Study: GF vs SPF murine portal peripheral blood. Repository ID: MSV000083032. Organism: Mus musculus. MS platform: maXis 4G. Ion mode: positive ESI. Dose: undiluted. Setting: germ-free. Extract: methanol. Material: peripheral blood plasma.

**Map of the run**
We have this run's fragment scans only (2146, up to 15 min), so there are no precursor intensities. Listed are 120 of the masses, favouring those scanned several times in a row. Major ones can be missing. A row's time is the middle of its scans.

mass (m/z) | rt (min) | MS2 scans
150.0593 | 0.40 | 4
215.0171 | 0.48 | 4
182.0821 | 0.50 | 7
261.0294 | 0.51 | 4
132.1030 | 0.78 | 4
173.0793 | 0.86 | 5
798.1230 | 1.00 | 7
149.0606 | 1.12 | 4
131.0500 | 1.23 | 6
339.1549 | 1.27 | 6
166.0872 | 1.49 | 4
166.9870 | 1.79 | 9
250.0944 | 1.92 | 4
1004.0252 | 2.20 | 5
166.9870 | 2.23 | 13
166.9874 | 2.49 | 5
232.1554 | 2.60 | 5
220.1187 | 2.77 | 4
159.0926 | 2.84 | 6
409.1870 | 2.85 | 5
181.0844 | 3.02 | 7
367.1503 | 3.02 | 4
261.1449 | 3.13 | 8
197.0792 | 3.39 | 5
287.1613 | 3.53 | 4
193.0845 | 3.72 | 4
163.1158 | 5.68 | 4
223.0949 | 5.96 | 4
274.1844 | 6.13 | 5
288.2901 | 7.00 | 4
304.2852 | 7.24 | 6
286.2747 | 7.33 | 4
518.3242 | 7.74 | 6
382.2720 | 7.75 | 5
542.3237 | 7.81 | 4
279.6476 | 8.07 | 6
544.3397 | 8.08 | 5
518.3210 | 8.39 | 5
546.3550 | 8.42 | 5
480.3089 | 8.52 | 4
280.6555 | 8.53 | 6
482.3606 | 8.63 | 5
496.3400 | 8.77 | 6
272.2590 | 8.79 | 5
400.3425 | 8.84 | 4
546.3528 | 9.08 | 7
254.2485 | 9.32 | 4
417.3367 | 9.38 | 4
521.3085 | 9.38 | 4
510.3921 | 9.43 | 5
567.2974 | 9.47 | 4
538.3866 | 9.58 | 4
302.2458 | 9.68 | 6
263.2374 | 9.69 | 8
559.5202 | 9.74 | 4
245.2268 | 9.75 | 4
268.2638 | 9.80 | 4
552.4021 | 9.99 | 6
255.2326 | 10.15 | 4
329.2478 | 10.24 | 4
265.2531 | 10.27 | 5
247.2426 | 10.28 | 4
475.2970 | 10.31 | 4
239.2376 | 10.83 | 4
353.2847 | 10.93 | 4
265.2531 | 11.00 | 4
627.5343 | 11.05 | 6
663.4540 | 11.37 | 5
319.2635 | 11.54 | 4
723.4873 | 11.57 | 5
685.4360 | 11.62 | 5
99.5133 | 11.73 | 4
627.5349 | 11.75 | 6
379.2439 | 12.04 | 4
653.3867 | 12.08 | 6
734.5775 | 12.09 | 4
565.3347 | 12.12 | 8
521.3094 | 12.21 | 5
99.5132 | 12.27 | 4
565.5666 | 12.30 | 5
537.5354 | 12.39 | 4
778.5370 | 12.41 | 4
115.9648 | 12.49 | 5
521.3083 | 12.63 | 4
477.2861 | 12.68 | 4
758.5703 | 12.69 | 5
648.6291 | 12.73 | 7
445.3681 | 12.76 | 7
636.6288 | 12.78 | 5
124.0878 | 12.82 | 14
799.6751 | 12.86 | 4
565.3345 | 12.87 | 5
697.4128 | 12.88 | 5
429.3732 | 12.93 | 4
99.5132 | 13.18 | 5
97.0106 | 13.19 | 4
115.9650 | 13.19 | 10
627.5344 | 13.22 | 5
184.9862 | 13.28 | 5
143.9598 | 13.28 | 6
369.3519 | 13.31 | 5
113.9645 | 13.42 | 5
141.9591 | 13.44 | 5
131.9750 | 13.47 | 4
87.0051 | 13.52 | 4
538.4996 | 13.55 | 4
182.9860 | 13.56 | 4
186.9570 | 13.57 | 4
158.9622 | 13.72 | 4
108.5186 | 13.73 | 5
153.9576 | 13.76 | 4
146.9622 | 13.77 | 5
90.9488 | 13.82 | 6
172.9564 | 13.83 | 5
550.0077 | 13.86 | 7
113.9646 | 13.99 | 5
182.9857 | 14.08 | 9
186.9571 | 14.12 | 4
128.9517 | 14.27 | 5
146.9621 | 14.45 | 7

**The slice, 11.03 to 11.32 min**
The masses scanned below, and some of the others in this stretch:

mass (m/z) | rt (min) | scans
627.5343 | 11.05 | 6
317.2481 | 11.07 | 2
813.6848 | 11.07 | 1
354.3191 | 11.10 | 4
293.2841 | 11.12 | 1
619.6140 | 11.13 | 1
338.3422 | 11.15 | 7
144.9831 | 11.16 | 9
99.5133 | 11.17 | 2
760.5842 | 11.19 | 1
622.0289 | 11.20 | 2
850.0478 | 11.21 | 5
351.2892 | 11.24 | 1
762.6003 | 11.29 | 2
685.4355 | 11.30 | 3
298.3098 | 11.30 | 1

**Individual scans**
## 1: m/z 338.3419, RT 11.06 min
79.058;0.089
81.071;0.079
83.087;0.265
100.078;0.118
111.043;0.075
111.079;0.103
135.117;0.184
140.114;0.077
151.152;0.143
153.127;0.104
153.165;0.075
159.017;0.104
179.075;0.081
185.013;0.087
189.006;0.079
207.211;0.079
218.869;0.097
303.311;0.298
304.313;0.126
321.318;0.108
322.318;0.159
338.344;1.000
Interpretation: Losses from the precursor: NH3 to 321.318. Best ion formula, uncertain: C22H44NO+.

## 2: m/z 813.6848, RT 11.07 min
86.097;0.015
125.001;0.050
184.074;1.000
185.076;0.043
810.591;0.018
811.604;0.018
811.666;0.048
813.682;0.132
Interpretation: [M+H]+ of SM 42:2;O2, C47H93N2O6P (rule-based lipid annotation).

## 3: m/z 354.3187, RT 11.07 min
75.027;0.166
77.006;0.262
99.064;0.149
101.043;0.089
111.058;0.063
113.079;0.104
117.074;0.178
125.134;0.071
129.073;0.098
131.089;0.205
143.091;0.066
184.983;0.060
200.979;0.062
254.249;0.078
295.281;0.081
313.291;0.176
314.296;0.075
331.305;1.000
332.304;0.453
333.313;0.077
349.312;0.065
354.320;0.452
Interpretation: By mass alone: 125.134 C9H17+.

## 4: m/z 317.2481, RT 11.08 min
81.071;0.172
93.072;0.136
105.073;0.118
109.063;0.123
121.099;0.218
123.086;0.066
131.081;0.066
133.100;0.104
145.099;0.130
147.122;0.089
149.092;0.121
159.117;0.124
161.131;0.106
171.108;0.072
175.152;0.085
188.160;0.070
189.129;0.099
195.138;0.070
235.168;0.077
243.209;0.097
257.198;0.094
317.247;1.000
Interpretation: Best ion formula, uncertain: C21H33O2+.

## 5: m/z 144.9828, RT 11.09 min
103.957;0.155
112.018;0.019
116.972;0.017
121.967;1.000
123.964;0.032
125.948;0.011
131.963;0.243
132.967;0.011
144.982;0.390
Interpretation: Likely inorganic or metal-containing ion. This scan alone may not settle the call.

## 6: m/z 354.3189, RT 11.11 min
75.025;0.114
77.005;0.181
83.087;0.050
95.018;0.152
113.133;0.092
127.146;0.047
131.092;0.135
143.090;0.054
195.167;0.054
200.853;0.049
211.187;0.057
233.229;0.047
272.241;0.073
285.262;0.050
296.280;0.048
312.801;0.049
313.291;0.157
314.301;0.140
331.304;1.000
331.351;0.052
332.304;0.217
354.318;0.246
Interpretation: By mass alone: 113.133 C8H17+, 83.087 C6H11+.

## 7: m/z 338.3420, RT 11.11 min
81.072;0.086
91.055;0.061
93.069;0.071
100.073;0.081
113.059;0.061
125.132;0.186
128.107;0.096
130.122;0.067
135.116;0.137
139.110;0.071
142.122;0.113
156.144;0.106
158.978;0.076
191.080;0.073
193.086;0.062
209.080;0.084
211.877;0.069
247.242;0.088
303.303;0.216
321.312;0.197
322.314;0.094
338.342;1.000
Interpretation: Best ion formula, uncertain: C22H44NO+.

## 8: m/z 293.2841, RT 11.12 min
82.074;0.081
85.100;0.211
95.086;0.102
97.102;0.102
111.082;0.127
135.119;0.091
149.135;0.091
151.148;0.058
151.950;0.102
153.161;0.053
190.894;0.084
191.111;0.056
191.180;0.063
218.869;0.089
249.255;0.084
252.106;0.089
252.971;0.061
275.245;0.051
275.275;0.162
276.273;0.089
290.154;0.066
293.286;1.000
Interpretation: Losses from the precursor: H2O to 275.275. C20H37O+; most likely C20H36O as [M+H]+. No structure assigned.

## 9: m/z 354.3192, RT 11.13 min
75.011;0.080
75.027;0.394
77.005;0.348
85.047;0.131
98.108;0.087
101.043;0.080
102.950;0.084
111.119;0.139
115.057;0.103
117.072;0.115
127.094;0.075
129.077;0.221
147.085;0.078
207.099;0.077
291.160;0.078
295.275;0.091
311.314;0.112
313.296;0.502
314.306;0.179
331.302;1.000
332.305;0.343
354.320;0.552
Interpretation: Losses from the precursor: HNCO to 311.314.

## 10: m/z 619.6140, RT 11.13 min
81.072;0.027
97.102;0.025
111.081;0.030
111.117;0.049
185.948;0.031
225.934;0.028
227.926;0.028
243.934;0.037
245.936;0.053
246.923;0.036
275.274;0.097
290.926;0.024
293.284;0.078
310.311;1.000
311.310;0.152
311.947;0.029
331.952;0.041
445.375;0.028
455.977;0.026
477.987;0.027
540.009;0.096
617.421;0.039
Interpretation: Best ion formula, uncertain: C40H79N2O2+.

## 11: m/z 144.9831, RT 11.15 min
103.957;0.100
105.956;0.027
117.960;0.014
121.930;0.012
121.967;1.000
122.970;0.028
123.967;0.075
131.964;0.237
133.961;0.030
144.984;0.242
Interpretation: Likely inorganic or metal-containing ion. This scan alone may not settle the call.

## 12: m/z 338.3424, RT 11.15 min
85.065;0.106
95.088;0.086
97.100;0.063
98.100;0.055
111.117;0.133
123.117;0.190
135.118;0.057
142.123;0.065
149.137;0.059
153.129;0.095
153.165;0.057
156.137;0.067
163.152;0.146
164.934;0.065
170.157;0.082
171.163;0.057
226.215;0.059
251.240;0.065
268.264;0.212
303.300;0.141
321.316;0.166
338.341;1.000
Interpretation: Losses from the precursor: NH3 to 321.316. Probably FA 22:1 amide, C22H43NO, as [M+H]+.

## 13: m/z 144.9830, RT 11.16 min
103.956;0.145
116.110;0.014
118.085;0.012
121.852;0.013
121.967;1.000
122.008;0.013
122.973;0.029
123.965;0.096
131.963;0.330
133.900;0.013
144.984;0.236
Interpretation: Probably not a sample metabolite as such: chromium adduct ion, CrC2H7NO3+. This scan alone may not settle the call.

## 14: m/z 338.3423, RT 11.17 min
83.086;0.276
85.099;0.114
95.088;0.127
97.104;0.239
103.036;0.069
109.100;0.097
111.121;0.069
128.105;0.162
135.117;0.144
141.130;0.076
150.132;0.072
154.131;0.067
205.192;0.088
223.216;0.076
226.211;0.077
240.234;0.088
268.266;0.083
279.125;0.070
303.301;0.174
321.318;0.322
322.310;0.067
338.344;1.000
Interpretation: Losses from the precursor: NH3 to 321.318. Probably FA 22:1 amide, C22H43NO, as [M+H]+.

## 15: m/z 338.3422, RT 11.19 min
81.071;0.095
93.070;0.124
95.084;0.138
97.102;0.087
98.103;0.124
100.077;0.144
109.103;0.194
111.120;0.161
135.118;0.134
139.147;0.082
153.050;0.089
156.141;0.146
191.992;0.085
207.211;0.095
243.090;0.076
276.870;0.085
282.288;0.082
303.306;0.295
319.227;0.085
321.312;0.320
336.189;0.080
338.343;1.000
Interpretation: Losses from the precursor: H2O + NH3 to 303.306. Best ion formula, uncertain: C22H44NO+.

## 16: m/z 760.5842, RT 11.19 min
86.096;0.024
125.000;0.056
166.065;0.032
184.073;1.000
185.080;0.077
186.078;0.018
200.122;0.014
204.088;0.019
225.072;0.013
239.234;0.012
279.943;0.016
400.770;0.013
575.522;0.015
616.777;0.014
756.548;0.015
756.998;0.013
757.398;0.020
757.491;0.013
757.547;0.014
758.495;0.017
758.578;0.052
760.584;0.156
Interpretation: Fragments are those of a phosphatidylcholine. Mass fits PC 34:1, C42H82NO8P, as [M+H]+.

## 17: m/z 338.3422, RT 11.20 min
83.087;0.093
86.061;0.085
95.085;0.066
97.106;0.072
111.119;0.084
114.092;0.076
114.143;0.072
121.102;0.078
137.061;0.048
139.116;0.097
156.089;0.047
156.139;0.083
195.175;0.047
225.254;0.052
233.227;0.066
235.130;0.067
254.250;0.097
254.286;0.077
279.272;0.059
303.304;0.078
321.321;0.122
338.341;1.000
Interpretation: Losses from the precursor: C3H9N to 279.272. Best ion formula, uncertain: C22H44NO+.

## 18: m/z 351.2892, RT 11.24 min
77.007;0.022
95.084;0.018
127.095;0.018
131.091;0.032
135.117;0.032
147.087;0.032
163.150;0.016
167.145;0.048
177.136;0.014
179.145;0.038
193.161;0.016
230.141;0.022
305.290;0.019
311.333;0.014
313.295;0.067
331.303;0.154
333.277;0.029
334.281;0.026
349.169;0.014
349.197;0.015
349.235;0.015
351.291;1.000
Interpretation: Best ion formula, uncertain: C22H39O3+.

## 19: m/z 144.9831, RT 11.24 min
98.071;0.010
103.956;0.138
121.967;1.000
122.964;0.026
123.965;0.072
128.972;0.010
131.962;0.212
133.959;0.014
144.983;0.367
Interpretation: Probably not a sample metabolite as such: chromium adduct ion, CrC2H7NO3+. This scan alone may not settle the call.

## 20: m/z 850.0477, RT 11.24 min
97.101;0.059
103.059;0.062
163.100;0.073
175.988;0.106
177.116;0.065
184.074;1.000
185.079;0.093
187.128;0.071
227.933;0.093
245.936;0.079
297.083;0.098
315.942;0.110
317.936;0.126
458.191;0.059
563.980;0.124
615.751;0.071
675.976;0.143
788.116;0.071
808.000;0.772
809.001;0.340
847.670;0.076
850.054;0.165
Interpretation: Losses from the precursor: C3H6 to 808.000. By mass alone: 97.101 C7H13+.

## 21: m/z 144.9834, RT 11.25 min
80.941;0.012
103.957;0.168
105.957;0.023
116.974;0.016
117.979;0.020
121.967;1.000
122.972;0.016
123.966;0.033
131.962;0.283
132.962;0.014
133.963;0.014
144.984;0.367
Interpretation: Probably not a sample metabolite as such: chromium adduct ion, CrC2H7NO3+. This scan alone may not settle the call.

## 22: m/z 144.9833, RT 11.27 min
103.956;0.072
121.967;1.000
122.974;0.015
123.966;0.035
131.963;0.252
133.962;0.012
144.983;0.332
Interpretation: Probably not a sample metabolite as such: chromium adduct ion, CrC2H7NO3+. This scan alone may not settle the call.

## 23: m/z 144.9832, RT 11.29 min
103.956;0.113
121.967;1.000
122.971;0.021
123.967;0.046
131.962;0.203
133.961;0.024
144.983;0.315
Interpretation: Probably not a sample metabolite as such: chromium adduct ion, CrC2H7NO3+.

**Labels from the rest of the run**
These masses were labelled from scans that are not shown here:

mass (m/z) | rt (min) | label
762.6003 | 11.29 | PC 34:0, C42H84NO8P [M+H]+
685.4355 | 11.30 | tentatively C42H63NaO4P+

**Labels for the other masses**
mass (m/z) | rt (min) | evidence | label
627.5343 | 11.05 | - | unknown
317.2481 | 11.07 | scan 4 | tentatively C21H33O2+
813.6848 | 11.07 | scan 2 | SM 42:2;O2, C47H93N2O6P [M+H]+
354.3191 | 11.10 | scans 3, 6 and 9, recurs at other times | unknown (perhaps background, or a peak's tail)
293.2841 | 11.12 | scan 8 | probably C20H36O [M+H]+
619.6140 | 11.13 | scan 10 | tentatively C40H79N2O2+
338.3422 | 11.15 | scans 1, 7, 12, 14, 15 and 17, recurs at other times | likely FA 22:1 amide, C22H43NO [M+H]+, usually a lab contaminant (perhaps background, or a peak's tail)
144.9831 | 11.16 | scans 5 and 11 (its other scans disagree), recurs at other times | probably an inorganic or metal-containing ion (perhaps background, or a peak's tail)
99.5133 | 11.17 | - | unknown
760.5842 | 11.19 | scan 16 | PC 34:1, C42H82NO8P [M+H]+
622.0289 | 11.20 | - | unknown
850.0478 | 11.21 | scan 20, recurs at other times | unknown (perhaps background, or a peak's tail)
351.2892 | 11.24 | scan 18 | tentatively C22H39O3+
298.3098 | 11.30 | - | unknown